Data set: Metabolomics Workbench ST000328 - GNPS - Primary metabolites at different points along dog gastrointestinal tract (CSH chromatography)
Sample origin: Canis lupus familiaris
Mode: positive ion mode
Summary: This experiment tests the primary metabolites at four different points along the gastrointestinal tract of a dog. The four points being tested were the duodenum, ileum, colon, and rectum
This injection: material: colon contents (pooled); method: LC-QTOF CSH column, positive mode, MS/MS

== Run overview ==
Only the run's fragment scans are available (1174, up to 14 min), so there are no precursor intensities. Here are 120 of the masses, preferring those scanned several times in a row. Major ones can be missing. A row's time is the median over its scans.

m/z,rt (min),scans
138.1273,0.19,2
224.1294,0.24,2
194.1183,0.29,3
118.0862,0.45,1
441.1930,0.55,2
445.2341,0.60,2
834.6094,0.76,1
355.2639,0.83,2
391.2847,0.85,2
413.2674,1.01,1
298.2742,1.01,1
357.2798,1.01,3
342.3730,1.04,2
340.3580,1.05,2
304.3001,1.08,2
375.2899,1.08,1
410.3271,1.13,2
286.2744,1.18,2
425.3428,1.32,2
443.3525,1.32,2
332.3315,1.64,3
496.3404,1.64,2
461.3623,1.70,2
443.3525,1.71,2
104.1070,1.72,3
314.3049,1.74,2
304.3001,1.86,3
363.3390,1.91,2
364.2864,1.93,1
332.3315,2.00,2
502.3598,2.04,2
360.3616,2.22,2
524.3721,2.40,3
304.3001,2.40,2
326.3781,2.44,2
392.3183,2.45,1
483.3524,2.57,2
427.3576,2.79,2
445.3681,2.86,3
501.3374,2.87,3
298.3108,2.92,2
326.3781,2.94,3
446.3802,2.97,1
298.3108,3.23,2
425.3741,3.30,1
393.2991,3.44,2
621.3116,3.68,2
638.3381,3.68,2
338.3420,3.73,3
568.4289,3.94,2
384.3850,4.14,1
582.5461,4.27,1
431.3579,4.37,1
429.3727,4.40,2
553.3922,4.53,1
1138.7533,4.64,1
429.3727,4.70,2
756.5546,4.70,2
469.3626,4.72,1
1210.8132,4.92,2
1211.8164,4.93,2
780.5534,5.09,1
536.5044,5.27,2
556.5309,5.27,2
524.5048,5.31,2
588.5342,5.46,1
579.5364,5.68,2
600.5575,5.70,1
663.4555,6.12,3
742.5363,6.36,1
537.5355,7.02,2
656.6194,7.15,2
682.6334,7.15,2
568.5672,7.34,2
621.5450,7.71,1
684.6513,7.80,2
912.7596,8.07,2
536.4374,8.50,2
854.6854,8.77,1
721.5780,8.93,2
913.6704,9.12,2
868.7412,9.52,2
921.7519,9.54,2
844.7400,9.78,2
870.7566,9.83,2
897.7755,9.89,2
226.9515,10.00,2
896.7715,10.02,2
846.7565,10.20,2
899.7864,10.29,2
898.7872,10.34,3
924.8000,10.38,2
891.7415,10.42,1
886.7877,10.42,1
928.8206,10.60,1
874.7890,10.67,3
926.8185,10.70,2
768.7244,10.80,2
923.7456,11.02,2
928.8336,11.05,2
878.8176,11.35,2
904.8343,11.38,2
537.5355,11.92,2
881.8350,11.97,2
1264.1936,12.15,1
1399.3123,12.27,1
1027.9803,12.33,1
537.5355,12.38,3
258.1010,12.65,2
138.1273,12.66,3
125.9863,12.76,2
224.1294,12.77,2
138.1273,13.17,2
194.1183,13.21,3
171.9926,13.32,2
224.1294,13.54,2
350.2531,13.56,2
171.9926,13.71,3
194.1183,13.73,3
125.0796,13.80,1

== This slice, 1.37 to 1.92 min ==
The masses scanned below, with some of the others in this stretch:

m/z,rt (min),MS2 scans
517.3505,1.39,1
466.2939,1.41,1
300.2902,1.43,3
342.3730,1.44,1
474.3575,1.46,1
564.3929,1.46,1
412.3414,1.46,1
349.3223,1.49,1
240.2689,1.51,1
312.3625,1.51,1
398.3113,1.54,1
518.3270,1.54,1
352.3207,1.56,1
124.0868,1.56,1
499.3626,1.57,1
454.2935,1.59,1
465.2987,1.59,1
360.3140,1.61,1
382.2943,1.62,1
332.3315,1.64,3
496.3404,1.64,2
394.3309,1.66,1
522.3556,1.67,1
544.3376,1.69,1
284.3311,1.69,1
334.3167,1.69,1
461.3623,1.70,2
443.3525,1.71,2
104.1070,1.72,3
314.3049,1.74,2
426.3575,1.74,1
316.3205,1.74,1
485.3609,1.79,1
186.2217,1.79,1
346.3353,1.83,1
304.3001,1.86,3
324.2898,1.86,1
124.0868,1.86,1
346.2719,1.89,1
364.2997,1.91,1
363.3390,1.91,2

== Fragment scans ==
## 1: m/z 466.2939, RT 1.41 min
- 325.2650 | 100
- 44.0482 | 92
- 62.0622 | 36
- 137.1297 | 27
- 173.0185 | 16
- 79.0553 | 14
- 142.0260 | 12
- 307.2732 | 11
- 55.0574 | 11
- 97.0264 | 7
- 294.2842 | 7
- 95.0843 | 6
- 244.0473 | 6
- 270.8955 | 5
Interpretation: Best ion formula, uncertain: C22H45NO7P+. This scan alone may not settle the call.

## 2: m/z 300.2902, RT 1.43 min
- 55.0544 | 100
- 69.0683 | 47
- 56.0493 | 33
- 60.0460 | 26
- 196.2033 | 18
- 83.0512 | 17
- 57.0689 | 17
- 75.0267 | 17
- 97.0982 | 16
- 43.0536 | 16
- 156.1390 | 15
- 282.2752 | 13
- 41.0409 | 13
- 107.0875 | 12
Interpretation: Likely formula C18H37NO2 ([M+H]+, ion C18H38NO2+).

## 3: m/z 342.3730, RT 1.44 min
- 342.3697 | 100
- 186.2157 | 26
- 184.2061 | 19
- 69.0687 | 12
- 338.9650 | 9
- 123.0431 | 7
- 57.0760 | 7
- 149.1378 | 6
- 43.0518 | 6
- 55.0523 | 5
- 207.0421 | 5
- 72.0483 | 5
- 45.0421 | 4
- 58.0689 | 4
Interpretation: Best ion formula, uncertain: C22H48NO+. This scan alone may not settle the call.

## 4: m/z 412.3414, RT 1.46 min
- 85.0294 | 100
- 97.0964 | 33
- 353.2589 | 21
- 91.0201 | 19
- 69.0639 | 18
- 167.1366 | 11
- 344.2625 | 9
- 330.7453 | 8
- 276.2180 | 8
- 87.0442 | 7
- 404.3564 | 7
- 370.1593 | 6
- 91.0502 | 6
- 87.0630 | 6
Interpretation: Best ion formula, uncertain: C24H46NO4+.

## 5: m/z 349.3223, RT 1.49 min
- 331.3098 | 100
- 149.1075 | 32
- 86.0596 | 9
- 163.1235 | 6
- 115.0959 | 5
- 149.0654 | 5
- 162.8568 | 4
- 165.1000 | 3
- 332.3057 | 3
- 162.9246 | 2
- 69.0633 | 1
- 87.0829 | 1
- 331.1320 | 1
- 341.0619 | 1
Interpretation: Likely formula C22H40N2O ([M+H]+, ion C22H41N2O+).
Peaks:
- 331.3098 C22H39N2+ (H2O lost)
- 163.1235 C10H15N2+
- 149.1075 C9H13N2+
- 86.0596 C4H8NO+

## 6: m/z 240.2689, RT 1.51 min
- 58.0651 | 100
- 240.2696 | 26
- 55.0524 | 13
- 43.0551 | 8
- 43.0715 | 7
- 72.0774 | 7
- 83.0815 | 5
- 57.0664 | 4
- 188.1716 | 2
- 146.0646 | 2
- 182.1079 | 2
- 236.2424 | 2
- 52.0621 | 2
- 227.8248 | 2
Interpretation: Candidate ion formulas, none certain: C16H34N+, score 0.59. Top candidate: [M+H]+ of C16H33N. Under C16H34N+: fragment formulas: 58.0651 C3H8N+, 43.0551 C3H7+.

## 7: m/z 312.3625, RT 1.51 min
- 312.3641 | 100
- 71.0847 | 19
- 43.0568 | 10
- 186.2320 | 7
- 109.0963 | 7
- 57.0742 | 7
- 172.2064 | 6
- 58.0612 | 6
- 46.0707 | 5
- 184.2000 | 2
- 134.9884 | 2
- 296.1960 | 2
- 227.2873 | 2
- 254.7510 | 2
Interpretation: Best ion formula, uncertain: C21H46N+.

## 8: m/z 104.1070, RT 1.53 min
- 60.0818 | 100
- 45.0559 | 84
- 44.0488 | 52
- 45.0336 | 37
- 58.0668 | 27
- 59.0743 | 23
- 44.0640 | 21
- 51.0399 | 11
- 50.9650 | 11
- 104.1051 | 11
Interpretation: Ion formula C5H14NO+; adduct and structure open. This scan alone may not settle the call.

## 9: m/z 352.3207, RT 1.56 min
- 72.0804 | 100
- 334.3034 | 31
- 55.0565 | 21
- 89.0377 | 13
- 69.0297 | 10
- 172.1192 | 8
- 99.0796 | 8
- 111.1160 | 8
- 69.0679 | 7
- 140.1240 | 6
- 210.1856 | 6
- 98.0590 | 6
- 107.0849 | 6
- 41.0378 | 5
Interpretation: Best ion formula, uncertain: C22H42NO2+.
Peaks:
- 210.1856 C13H24NO+
- 111.1160 C8H15+
- 107.0849 C8H11+
- 99.0796 C6H11O+
- 98.0590 C5H8NO+
- 89.0377 C7H5+
- 72.0804 C4H10N+
- 41.0378 C3H5+

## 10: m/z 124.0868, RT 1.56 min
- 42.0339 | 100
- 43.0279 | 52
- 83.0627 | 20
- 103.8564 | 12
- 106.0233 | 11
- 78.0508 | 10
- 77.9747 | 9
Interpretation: [M+H]+ of C6H9N3; best candidate, uncertain: 3,3'-Iminobispropanenitrile, N#CCCNCCC#N. Likely class: Organonitrogen compounds.
Ranked candidates for C6H9N3 [M+H]+:
- 3,3'-Iminobispropanenitrile, N#CCCNCCC#N 0.64
- 2,5-dimethylpyrimidin-4-amine, Cc1ncc(C)c(N)n1 0.15
- not listed 0.21
Peaks:
- 42.0339 C2H4N+ (C4H6N2 lost)

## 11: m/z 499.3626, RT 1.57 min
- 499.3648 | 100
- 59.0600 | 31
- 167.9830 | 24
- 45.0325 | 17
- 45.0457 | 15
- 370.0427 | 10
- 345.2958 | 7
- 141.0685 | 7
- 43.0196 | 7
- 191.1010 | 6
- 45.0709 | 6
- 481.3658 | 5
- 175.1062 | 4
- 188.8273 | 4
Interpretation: Fragments with one fitting formula: 59.0600 C2H7N2+, 45.0325 C2H5O+.

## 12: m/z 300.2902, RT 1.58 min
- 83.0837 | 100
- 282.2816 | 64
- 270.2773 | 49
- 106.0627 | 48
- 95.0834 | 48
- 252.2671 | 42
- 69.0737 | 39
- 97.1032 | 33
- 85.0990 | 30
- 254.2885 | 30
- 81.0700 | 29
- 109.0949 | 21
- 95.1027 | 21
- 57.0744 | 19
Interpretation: Ion formula C18H38NO2+; adduct and structure open. Some main peaks are unassigned, so the spectrum may be mixed.

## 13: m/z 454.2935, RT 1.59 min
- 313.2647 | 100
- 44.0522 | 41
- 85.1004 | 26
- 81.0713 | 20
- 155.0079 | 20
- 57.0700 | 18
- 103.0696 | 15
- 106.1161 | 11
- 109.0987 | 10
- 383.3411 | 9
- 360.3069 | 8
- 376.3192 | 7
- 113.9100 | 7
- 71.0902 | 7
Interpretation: Best ion formula, uncertain: C21H45NO7P+. Likely class: Glycerophospholipids.
Peaks:
- 85.1004 C6H13+
- 57.0700 C4H9+

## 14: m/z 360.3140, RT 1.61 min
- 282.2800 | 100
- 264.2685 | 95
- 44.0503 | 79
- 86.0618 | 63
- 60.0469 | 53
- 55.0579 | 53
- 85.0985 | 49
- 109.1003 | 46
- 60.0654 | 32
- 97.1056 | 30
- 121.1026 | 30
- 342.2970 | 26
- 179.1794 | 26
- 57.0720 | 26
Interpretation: Fragments with one fitting formula: 109.1003 C8H13+, 44.0503 C2H6N+.

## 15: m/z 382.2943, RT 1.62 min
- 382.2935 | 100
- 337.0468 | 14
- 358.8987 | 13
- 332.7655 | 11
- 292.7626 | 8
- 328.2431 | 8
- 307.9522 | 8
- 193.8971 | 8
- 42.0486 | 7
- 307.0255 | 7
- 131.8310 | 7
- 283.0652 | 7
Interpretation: Best ion formula, uncertain: C20H41NNaO4+. Another ion of the same compound would help confirm this.

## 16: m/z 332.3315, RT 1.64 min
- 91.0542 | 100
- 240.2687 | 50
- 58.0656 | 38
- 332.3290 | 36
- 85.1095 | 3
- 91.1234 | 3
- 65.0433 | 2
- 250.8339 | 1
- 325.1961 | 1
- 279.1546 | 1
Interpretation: Ion formula C23H42N+; adduct and structure open. Likely class: Benzene and substituted derivatives.
Peaks:
- 332.3290 C23H42N+ (precursor)
- 240.2687 C16H34N+ (C7H8 lost)
- 91.0542 C7H7+
- 58.0656 C3H8N+

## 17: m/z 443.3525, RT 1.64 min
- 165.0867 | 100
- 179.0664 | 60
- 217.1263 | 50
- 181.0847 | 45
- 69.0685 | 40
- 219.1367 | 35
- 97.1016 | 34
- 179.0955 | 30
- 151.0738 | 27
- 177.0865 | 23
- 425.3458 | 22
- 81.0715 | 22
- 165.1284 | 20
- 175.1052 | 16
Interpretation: Ion formula C29H47O3+; adduct and structure open. Some main peaks are unassigned, so the spectrum may be mixed.

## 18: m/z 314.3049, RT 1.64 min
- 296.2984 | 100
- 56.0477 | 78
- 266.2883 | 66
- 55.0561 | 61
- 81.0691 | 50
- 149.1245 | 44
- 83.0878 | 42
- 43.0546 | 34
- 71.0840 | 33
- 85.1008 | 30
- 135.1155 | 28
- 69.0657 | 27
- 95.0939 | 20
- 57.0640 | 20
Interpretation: Ion formula C19H40NO2+; adduct and structure open. Some main peaks are unassigned, so the spectrum may be mixed.

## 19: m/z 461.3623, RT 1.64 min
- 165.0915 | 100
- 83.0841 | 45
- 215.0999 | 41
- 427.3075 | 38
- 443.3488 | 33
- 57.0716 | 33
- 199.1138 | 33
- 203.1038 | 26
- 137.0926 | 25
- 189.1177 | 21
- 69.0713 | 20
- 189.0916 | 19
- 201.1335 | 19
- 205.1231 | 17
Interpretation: Ion formula C29H49O4+; adduct and structure open. Some main peaks are unassigned, so the spectrum may be mixed.

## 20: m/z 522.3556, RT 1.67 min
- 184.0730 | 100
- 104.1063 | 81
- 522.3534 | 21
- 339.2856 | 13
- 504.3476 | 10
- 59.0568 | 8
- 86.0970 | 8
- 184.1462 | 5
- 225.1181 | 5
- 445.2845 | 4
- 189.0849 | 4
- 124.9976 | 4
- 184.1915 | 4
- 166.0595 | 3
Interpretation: LPC 18:1, C26H52NO7P, [M+H]+; lysophosphatidylcholine by its class-specific fragments.
Peaks:
- 522.3534 C26H53NO7P+ (precursor)
- 184.0730 C5H15NO4P+
- 104.1063 C5H14NO+
- 86.0970 C5H12N+

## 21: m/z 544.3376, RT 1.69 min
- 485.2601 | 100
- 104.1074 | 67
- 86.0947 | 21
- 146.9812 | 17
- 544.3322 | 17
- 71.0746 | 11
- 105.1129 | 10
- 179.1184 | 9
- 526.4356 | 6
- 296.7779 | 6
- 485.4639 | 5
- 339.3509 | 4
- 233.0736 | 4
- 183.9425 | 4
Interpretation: Appears at about the same time as scan 20, and together they fit one molecule, C26H52NO7P, as [M+H]+ there and [M+Na]+ here. That would make the ion C26H52NNaO7P+.
Peaks:
- 544.3322 C26H52NNaO7P+ (precursor)
- 485.2601 C23H43NaO7P+ (C3H9N lost)
- 146.9812 C2H5NaO4P+
- 104.1074 C5H14NO+

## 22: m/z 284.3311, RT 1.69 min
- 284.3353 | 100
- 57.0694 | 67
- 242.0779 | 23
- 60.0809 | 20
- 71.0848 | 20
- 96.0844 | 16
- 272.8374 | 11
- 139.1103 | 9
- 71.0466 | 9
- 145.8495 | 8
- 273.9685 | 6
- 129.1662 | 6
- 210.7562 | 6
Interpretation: Fragments with one fitting formula: 71.0848 C5H11+, 60.0809 C3H10N+, 57.0694 C4H9+.

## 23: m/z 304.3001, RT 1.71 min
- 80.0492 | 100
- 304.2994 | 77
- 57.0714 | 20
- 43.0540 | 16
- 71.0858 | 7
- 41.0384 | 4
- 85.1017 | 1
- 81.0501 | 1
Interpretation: [M]+ of C21H38N: Cetylpyridinium, CCCCCCCCCCCCCCCC[n+]1ccccc1, or an isomer much like it. Likely class: Pyridines and derivatives.
Peaks:
- 304.2994 C21H38N+ (precursor)
- 80.0492 C5H6N+
- 71.0858 C5H11+
- 43.0540 C3H7+

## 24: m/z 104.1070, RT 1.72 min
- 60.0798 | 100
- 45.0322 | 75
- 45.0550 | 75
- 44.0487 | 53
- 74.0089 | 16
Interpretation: Ion formula C5H14NO+; adduct and structure open.

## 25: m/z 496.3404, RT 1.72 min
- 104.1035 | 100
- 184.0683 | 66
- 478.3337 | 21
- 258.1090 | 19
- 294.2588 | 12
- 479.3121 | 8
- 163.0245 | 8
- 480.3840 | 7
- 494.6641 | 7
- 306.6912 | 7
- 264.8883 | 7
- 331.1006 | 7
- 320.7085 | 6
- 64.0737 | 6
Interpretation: Ion formula C24H51NO7P+; adduct and structure open. This scan alone may not settle the call. Some main peaks are unassigned, so the spectrum may be mixed.

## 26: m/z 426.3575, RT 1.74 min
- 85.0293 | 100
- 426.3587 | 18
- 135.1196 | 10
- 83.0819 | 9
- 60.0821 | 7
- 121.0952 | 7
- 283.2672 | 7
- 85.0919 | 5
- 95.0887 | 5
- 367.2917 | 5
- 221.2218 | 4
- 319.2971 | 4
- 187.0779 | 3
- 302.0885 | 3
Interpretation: Ion formula C25H48NO4+; adduct and structure open. Likely class: Fatty Acyls.
Peaks:
- 426.3587 C25H48NO4+ (precursor)
- 319.2971 C22H39O+
- 85.0293 C4H5O2+

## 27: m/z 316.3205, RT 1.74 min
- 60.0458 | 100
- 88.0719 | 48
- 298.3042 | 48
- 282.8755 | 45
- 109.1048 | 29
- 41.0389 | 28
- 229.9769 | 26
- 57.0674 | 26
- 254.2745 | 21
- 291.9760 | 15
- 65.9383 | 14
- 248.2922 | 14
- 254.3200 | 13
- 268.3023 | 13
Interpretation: Best ion formula, uncertain: C19H42NO2+. Some main peaks are unassigned, so the spectrum may be mixed.

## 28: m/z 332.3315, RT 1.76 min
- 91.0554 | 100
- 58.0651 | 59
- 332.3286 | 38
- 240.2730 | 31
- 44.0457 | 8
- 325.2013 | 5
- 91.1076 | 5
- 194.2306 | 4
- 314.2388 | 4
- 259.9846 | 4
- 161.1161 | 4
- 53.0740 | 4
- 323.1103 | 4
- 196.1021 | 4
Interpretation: Best ion formula, uncertain: C23H42N+. This scan alone may not settle the call.

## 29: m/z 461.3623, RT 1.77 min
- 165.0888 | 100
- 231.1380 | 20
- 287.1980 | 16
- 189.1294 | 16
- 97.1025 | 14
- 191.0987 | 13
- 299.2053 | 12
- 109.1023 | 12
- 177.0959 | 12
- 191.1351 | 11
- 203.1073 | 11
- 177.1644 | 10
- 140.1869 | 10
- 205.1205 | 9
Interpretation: Likely formula C29H48O4 ([M+H]+, ion C29H49O4+). Some main peaks are unassigned, so the spectrum may be mixed.

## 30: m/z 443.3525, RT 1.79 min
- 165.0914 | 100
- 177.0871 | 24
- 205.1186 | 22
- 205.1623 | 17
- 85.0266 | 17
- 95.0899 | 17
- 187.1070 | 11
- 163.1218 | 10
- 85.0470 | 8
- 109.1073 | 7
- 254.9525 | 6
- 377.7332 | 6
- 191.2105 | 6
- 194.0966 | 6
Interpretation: Ion formula C29H47O3+; adduct and structure open. Some main peaks are unassigned, so the spectrum may be mixed.

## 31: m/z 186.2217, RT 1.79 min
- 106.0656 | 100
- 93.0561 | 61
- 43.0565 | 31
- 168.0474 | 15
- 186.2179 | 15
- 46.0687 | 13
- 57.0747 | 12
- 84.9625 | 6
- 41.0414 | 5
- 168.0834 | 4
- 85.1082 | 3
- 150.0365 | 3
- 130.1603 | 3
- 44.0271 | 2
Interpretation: Best ion formula, uncertain: C12H28N+. The call may need more than this one scan. Some main peaks are unassigned, so the spectrum may be mixed.

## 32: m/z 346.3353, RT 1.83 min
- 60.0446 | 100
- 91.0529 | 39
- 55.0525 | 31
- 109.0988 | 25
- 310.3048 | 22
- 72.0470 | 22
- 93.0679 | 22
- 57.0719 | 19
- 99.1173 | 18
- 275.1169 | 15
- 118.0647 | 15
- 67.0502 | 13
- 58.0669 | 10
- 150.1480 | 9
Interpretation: Fragments with one fitting formula: 118.0647 C8H8N+, 99.1173 C7H15+, 60.0446 C2H6NO+.

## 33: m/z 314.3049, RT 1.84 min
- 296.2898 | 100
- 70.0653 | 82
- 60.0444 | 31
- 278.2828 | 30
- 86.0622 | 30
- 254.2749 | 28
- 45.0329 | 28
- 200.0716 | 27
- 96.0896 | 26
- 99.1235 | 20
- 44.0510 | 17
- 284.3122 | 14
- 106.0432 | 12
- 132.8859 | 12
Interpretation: Best ion formula, uncertain: C19H40NO2+.

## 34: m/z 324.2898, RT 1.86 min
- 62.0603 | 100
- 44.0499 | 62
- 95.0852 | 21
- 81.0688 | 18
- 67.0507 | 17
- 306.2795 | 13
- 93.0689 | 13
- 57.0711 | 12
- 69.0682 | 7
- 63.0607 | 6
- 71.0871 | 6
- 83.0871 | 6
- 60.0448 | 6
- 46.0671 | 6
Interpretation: NAE 18:2, C20H37NO2, [M+H]+; N-acylethanolamine by its class-specific fragments.
Peaks:
- 306.2795 C20H36NO+ (H2O lost)
- 95.0852 C7H11+
- 93.0689 C7H9+
- 81.0688 C6H9+
- 62.0603 C2H8NO+
- 60.0448 C2H6NO+
- 44.0499 C2H6N+

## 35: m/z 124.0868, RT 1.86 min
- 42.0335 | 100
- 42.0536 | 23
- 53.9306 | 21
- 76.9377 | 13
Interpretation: Likely formula C6H9N3 ([M+H]+, ion C6H10N3+).
Ranked candidates for C6H9N3 [M+H]+:
- benzene-1,3,5-triamine, Nc1cc(N)cc(N)c1 0.33
- benzene-1,2,4-triamine, Nc1ccc(N)c(N)c1 0.05
- 3,3'-Iminobispropanenitrile, N#CCCNCCC#N 0.04
- 2-amino-4,6-dimethylpyrimidine, Cc1cc(C)nc(N)n1 0.03
- not listed 0.55
Peaks:
- 42.0335 C2H4N+ (C4H6N2 lost)

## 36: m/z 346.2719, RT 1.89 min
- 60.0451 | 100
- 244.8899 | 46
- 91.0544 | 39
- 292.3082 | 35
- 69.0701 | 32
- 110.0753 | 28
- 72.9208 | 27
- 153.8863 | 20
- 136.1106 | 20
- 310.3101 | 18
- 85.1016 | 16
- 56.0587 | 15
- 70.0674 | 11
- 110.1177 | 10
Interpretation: Elutes with scan 34, and the two masses fit one molecule, C20H37NO2, as [M+H]+ there and [M+Na]+ here. That would make the ion C20H37NNaO2+.

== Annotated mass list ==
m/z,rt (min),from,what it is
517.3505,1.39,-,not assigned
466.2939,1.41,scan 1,tentatively C22H45NO7P+
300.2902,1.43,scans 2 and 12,probably C18H37NO2 [M+H]+
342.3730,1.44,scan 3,tentatively C22H48NO+
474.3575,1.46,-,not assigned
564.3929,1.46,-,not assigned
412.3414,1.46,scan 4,tentatively C24H46NO4+
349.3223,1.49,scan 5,probably C22H40N2O [M+H]+
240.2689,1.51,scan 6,not assigned
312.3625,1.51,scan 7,tentatively C21H46N+
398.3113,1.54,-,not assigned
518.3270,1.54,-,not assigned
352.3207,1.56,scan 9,tentatively C22H42NO2+
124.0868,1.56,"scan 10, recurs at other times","tentatively 3,3'-Iminobispropanenitrile, C6H9N3 [M+H]+ (perhaps background, or a peak's tail)"
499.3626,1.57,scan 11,not assigned
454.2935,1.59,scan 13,tentatively C21H45NO7P+
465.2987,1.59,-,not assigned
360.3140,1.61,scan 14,not assigned
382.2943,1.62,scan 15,tentatively C20H41NNaO4+
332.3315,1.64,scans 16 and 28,C23H42N+
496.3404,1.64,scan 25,probably C24H51NO7P+ (the spectrum may be mixed)
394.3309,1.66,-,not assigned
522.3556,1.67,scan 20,"LPC 18:1, C26H52NO7P [M+H]+"
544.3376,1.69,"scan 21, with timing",probably [M+Na]+ of the molecule that gives 522.3556 (LPC 18:1)
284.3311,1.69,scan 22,not assigned
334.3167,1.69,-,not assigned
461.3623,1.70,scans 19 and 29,probably C29H48O4 [M+H]+ (the spectrum may be mixed)
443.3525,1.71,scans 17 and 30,probably C29H47O3+ (the spectrum may be mixed)
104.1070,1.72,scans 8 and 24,probably C5H14NO+
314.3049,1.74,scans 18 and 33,probably C19H40NO2+ (the spectrum may be mixed)
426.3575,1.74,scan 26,C25H48NO4+
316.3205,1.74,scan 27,tentatively C19H42NO2+ (the spectrum may be mixed)
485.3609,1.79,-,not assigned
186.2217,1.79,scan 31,tentatively C12H28N+ (the spectrum may be mixed)
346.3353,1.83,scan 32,not assigned
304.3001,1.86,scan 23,"Cetylpyridinium or an isomer, C21H38N [M]+, usually a lab contaminant"
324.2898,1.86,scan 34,"NAE 18:2, C20H37NO2 [M+H]+"
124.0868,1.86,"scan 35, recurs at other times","probably C6H9N3 [M+H]+ (perhaps background, or a peak's tail)"
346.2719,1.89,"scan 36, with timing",probably [M+Na]+ of the molecule that gives 324.2898 (NAE 18:2)
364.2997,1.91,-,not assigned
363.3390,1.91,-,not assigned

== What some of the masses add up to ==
- At 1.67 min, 2 masses probably come from one molecule, LPC 18:1 (C26H52NO7P): 522.3556 [M+H]+ and 544.3376 [M+Na]+.
- At 1.86 min, 2 masses probably come from one molecule, NAE 18:2 (C20H37NO2): 324.2898 [M+H]+ and 346.2719 [M+Na]+.